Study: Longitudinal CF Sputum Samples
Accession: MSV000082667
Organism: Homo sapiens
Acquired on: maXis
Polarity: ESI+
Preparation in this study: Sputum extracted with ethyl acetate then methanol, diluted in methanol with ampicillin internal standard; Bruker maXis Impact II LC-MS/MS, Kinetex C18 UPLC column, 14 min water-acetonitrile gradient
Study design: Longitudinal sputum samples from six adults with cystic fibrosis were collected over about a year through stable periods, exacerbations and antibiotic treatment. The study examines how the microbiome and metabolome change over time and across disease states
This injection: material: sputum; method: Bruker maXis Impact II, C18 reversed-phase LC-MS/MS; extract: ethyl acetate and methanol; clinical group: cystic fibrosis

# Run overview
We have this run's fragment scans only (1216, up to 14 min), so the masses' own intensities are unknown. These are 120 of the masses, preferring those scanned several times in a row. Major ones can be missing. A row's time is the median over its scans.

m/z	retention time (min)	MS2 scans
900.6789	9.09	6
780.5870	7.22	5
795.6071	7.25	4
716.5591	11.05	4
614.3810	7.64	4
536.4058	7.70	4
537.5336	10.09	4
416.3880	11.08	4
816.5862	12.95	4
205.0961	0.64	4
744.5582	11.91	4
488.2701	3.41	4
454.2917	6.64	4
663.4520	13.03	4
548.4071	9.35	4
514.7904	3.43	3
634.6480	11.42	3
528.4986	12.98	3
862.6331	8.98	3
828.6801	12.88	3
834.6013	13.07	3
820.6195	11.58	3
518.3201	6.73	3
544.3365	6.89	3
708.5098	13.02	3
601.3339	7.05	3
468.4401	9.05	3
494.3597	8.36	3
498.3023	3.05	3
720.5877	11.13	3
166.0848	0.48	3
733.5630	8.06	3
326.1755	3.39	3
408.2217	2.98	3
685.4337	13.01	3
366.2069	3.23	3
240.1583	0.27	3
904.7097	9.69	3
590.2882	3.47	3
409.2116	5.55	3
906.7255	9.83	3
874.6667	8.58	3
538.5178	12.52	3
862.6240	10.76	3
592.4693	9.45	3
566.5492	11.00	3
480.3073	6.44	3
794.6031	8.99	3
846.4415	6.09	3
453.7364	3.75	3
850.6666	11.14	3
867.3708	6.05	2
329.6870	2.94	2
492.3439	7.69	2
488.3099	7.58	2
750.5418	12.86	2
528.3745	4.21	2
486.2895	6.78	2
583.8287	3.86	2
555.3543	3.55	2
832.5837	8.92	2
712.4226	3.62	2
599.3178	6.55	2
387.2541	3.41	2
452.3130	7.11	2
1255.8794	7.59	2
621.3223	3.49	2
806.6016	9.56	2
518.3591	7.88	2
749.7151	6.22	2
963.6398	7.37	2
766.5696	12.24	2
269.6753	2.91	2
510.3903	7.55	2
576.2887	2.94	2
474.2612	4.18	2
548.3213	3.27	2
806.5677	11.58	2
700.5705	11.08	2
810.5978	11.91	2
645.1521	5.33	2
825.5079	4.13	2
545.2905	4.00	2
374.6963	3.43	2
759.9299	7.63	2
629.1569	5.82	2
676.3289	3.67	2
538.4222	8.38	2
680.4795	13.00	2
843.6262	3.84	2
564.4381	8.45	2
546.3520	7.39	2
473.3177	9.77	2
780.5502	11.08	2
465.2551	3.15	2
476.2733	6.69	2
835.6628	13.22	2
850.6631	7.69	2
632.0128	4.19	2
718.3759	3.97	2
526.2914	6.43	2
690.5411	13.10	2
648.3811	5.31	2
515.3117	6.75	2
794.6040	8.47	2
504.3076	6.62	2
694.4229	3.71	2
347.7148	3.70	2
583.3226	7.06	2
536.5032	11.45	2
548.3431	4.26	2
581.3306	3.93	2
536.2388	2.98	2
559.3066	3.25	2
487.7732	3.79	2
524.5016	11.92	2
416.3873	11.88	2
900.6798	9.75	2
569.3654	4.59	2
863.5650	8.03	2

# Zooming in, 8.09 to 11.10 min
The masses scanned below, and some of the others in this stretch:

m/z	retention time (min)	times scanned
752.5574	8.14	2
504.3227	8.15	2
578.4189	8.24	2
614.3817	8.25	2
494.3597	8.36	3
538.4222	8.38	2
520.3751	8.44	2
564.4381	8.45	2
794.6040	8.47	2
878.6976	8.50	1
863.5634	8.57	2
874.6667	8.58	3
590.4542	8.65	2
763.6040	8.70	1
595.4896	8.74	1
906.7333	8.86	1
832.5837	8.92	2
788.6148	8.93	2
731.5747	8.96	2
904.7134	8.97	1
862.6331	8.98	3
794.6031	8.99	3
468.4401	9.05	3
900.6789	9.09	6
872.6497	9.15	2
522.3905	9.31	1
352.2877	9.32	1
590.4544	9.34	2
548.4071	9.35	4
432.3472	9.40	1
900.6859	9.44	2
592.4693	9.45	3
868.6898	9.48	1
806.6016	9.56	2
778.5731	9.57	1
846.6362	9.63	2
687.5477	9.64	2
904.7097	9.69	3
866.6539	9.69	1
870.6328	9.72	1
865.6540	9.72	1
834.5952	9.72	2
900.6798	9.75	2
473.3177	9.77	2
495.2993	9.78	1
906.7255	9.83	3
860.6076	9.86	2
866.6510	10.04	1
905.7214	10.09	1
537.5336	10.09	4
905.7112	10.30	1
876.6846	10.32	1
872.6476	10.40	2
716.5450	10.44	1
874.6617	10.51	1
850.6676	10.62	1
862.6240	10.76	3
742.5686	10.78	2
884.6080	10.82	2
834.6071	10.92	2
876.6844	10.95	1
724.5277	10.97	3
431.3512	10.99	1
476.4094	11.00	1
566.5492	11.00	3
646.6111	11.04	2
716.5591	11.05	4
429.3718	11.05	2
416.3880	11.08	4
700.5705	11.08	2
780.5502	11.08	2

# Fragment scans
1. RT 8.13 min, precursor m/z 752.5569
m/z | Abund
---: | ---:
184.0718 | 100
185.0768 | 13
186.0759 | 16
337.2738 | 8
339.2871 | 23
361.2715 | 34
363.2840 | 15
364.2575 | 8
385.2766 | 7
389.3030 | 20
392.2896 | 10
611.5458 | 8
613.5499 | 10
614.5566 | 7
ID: Composition C43H79NO7P+; not identified further.

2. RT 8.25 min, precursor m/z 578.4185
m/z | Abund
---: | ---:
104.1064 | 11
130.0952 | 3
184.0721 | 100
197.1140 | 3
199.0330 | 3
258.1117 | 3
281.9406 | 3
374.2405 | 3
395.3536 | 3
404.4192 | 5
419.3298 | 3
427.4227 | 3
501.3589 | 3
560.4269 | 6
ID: [M+H]+ of LPC 22:1, C30H60NO7P (rule-based lipid annotation).

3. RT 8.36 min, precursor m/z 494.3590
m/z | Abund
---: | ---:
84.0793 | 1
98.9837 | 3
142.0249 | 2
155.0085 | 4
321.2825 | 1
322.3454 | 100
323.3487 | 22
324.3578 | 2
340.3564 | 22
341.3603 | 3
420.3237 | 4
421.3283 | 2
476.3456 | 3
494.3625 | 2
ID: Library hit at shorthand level: LPE O-20:1 | C25H52NO6P | [M+H]+. The chain is known only by its carbons and double bonds.

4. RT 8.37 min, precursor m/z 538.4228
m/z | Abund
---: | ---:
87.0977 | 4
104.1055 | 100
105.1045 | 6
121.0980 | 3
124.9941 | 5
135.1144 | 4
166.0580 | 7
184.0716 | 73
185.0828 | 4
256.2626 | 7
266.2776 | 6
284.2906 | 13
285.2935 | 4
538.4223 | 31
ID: Peaks explained: 256.2626 C16H34NO+, 104.1055 C5H14NO+. Likely formula C28H60NO6P ([M+H]+, ion C28H61NO6P+).
Chance of each structure for C28H60NO6P [M+H]+: 0.16 CC(C)CCCC(C)CCCC(C)CCCC(C)CCC(OP(=O)([O-])OCC[N+](C)(C)C)C(O)CO; 0.07 CCCCCCCCCCCCCCCCCCOCC(COP(=O)([O-])OCC[N+](C)(C)C)OCC; 0.03 CCCCCCCCCCCC(C)CCCCCCOCC(COP(=O)([O-])OCC[N+](C)(C)C)OC; 0.03 CC(C)CCCC(C)CCCC(C)CCCC(C)CCOCC(O)COP(=O)([O-])OCC[N+](C)(C)C (in silico); 0.71 not listed

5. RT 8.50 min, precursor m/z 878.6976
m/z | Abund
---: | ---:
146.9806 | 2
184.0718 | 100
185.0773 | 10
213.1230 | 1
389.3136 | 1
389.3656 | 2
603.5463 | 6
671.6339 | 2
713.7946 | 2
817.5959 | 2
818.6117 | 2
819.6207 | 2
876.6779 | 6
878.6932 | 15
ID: [M+H]+ of PC O-44:5, C52H96NO7P (rule-based lipid annotation). Only the total of carbons and double bonds is known.

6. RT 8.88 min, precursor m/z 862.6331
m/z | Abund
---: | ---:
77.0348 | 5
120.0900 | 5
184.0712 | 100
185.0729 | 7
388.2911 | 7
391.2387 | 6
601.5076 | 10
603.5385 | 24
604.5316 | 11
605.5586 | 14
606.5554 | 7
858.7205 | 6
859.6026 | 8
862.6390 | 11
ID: Lipid: PC 42:6 (C50H88NO8P, [M+H]+). Sum composition; the individual chains are not resolved.

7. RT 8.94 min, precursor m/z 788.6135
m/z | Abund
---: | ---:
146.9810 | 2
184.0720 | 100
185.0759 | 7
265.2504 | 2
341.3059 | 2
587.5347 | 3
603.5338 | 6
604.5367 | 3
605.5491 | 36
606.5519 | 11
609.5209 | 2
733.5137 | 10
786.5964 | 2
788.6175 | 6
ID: Fragments are those of a phosphatidylcholine. Mass fits PC 36:1, C44H86NO8P, as [M+H]+.

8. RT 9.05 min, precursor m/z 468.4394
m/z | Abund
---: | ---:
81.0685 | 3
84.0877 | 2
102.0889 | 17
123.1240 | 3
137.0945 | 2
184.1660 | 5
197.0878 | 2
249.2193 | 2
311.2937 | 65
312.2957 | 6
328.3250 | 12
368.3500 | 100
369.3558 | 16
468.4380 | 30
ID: Tentatively CCCCCCCCCCCCCCCCCC(=O)OCCN1C(C)(C)CC(O)CC1(C)C or a related isomer (C29H57NO3, [M+H]+). Class: Fatty Acyls.

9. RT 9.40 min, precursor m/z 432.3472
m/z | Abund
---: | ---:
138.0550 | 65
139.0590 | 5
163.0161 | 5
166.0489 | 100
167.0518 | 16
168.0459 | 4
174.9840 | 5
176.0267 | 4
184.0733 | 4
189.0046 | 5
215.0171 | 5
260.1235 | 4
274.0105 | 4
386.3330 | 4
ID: Ion formula probably C27H46NO3+. This scan alone may not settle the call.

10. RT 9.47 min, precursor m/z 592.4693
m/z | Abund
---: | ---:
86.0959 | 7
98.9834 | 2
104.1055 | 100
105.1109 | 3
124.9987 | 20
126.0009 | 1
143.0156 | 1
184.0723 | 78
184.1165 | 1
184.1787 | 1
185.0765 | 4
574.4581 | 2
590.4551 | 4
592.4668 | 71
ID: Lipid LPC O-24:1 (C32H66NO6P, [M+H]+); chains and positions are not fixed.

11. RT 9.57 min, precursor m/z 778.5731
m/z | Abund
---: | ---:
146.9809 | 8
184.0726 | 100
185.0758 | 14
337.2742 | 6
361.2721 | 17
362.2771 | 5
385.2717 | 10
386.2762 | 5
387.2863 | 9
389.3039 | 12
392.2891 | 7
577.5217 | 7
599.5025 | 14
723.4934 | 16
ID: Likely formula C45H80NO7P ([M+H]+, ion C45H81NO7P+).

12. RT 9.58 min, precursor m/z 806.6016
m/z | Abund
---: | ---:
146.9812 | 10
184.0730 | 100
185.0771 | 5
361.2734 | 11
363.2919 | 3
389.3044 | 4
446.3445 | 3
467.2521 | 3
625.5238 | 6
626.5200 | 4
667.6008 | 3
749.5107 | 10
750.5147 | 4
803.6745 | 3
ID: Ion formula probably C47H85NO7P+. This scan alone may not settle the call.

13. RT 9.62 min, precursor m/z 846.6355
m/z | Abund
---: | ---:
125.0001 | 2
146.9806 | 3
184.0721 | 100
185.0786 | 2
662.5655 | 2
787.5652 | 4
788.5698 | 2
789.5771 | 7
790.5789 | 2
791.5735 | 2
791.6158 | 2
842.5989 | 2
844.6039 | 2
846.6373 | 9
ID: A weak lead: PC O-42:7, C50H88NO7P, [M+H]+. This scan alone may not settle the call.

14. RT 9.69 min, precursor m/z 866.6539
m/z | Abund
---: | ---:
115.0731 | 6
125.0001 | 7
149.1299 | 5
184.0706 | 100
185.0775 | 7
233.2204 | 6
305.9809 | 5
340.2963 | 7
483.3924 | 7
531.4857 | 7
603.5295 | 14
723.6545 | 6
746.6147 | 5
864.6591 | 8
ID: Ion formula probably C50H91NO8P+. The selected precursor is its M+2 isotope peak.

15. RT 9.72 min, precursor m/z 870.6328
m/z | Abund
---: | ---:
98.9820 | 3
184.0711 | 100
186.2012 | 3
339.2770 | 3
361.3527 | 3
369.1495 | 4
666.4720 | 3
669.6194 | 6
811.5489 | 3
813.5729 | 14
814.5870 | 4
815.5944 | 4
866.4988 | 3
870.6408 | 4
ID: Ion formula probably C52H89NO7P+. This scan alone may not settle the call.

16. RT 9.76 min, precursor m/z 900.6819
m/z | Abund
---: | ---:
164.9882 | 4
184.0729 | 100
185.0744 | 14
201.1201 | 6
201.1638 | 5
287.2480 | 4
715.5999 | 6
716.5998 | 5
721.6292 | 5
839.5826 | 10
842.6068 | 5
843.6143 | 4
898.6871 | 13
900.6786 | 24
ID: A weak lead: PC O-46:8, C54H94NO7P, [M+H]+.

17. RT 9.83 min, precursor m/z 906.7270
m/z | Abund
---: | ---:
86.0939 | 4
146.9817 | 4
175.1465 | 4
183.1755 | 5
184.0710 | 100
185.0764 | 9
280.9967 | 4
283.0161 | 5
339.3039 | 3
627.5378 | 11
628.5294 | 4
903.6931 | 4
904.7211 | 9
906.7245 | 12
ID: Composition C54H101NO7P+; not identified further.

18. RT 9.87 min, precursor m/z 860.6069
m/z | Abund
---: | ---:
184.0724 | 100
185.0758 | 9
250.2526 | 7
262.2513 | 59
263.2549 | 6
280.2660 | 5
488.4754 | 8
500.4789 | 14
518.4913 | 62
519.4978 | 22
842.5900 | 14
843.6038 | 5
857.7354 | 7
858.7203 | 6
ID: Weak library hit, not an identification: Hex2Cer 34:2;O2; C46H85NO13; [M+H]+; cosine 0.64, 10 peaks.

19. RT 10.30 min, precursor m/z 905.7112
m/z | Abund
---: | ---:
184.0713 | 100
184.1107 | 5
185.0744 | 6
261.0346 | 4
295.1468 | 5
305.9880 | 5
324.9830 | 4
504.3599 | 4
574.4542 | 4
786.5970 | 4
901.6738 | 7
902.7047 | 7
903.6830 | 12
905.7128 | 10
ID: A weak lead: PC O-46:6, C54H98NO7P, [M+H]+. The selected precursor is its M+1 isotope peak.

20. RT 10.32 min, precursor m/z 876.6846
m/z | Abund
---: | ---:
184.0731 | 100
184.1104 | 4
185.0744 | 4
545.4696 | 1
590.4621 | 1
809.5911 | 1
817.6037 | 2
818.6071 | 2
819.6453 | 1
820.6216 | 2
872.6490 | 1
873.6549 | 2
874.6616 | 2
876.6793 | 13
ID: ether phosphatidylcholine; PC O-44:6; C52H94NO7P; [M+H]+.

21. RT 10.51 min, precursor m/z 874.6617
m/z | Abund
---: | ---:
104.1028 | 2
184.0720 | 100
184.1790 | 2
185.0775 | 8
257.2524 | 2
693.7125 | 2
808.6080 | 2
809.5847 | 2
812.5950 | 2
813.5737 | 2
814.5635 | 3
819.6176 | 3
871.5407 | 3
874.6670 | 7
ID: Lipid: PC O-44:7 (C52H92NO7P, [M+H]+). Only the total of carbons and double bonds is known.

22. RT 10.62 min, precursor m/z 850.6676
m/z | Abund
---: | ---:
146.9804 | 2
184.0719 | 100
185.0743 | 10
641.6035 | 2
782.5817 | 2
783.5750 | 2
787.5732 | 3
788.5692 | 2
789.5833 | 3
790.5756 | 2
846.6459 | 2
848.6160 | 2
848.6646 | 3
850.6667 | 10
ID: Level 3: PC O-42:5 | C50H92NO7P | [M+H]+.

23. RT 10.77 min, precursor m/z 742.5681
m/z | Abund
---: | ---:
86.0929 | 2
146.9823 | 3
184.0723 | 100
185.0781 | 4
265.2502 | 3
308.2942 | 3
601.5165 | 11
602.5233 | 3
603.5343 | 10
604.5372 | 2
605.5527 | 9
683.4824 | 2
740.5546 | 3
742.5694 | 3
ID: Likely formula C42H80NO7P ([M+H]+, ion C42H81NO7P+). Class: Glycerophospholipids.

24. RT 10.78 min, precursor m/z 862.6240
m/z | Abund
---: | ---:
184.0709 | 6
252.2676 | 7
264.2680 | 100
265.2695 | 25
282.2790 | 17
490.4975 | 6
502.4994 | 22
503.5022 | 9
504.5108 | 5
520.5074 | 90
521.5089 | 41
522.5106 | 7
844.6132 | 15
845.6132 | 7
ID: [M+H]+ of Hex2Cer 18:1;O2/16:0, C46H87NO13; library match, given at the level the spectrum supports. Double-bond positions are not determined.

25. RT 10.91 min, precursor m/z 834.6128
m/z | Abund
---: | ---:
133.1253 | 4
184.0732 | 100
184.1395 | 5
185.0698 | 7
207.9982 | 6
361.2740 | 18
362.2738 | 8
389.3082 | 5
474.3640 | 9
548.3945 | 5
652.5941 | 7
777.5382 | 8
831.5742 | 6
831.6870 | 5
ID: Ion formula probably C47H90KNO6P+. Another ion of the same compound would help confirm this.

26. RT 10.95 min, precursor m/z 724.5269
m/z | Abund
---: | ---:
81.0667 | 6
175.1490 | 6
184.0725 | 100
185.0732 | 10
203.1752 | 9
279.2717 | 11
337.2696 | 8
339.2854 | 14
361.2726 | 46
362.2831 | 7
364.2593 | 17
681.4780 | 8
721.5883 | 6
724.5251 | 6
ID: Peaks explained: 361.2726 C23H37O3+, 339.2854 C21H39O3+. Composition C41H75NO7P+; not identified further. Class: Glycerophospholipids.

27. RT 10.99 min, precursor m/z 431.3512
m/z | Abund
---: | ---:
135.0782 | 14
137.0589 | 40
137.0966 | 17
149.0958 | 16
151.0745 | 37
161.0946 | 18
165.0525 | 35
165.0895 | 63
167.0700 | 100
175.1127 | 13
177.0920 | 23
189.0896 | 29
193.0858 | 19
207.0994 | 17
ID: Composition C28H47O3+; not identified further.
Chance of each structure for C28H46O3 [M+H]+: 0.12 CC(=CCC1=C(O)C(C)=C(C)C(=O)C1=O)CCCC(C)CCCC(C)CCCC(C)C; 0.03 CC1=C(C)C2=C(CCC(C)(CCCC(C)CCCC(C)CCCC(C)C)O2)C(=O)C1=O; 0.03 Cc1c(O)cc2c(c1C)OC(C)(CCCC(C)CCCC(C)CCCC(C)C)CC2=O; 0.82 not listed

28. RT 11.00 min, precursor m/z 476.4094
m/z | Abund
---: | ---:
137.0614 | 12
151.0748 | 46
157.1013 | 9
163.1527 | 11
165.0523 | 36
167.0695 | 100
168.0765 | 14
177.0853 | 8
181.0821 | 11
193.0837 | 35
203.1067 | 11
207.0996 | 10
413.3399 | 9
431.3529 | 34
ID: Ion formula probably C30H54NO3+.

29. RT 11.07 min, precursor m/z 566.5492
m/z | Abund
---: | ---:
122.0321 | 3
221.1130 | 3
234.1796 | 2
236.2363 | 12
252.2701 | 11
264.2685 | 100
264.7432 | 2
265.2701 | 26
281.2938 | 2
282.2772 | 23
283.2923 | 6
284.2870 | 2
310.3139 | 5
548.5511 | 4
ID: [M+H]+ of Cer 18:1;O2/18:0, C36H71NO3 (rule-based lipid annotation). Double-bond positions are not determined.

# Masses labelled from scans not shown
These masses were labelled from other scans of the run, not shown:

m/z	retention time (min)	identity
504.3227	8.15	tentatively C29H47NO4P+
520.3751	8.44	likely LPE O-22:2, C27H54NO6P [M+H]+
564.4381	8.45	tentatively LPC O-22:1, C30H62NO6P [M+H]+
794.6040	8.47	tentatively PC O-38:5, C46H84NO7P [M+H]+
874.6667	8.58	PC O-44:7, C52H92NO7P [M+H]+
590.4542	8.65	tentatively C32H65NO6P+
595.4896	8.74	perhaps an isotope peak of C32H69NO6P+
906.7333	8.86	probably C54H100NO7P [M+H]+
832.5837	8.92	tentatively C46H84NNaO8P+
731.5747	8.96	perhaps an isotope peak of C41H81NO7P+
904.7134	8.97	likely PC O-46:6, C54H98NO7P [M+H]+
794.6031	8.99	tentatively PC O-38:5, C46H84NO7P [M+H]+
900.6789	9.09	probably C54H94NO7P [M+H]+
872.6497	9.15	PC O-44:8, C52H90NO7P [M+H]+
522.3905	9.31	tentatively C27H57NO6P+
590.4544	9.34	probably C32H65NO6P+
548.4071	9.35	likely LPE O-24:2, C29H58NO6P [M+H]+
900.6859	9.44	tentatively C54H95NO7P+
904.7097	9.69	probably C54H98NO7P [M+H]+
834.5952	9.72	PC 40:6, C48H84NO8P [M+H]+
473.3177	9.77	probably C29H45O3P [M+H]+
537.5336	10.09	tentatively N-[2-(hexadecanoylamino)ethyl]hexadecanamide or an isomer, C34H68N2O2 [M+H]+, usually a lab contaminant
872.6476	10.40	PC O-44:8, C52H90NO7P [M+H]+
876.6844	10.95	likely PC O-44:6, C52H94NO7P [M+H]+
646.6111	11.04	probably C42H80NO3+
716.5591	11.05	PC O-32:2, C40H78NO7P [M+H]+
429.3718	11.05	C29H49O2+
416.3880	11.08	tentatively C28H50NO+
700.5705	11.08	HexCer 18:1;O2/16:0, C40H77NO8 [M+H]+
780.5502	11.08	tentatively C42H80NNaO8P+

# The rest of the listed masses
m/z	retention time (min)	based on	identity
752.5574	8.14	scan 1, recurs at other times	C43H79NO7P+ (perhaps background, or a peak's tail)
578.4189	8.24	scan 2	LPC 22:1, C30H60NO7P [M+H]+
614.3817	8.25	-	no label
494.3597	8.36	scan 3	putatively LPE O-20:1, C25H52NO6P [M+H]+
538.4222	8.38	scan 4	probably C28H60NO6P [M+H]+
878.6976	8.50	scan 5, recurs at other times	PC O-44:5, C52H96NO7P [M+H]+ (perhaps background, or a peak's tail)
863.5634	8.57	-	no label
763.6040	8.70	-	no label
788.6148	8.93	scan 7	PC 36:1, C44H86NO8P [M+H]+
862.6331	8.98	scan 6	PC 42:6, C50H88NO8P [M+H]+
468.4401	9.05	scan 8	tentatively CCCCCCCCCCCCCCCCCC(=O)OCCN1C(C)(C)CC(O)CC1(C)C or an isomer, C29H57NO3 [M+H]+, usually a lab contaminant
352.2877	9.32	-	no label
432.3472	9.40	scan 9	tentatively C27H46NO3+
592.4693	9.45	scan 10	LPC O-24:1, C32H66NO6P [M+H]+
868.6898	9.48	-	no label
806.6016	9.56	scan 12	tentatively C47H85NO7P+
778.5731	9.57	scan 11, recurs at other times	probably C45H80NO7P [M+H]+ (perhaps background, or a peak's tail)
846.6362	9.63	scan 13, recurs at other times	tentatively PC O-42:7, C50H88NO7P [M+H]+ (perhaps background, or a peak's tail)
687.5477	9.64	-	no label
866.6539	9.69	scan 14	perhaps an isotope peak of C50H91NO8P+
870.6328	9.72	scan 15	tentatively C52H89NO7P+
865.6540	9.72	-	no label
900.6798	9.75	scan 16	tentatively PC O-46:8, C54H94NO7P [M+H]+
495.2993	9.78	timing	probably [M+Na]+ of the molecule that gives 473.3177 (C29H45O3P)
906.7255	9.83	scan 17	C54H101NO7P+
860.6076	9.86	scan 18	no label
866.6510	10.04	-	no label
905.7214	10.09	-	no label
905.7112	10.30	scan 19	perhaps an isotope peak of C54H99NO7P+
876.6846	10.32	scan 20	PC O-44:6, C52H94NO7P [M+H]+
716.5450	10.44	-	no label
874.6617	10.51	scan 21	PC O-44:7, C52H92NO7P [M+H]+
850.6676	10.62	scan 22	PC O-42:5, C50H92NO7P [M+H]+
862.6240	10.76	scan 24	putatively Hex2Cer 18:1;O2/16:0, C46H87NO13 [M+H]+
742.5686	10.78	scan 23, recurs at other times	probably C42H80NO7P [M+H]+ (perhaps background, or a peak's tail)
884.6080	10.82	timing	probably [M+Na]+ of the molecule that gives 862.6240 (putatively Hex2Cer 18:1;O2/16:0)
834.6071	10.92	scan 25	tentatively C47H90KNO6P+
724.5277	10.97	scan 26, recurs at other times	C41H75NO7P+ (perhaps background, or a peak's tail)
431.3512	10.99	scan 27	C28H47O3+
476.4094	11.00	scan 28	tentatively C30H54NO3+
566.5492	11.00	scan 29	Cer 18:1;O2/18:0, C36H71NO3 [M+H]+

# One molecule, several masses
- At 9.77 min, 2 masses probably come from one molecule, C29H45O3P: 473.3177 [M+H]+ and 495.2993 [M+Na]+.
- At 10.76 min, 2 masses probably come from one molecule, putatively Hex2Cer 18:1;O2/16:0 (C46H87NO13): 862.6240 [M+H]+ and 884.6080 [M+Na]+.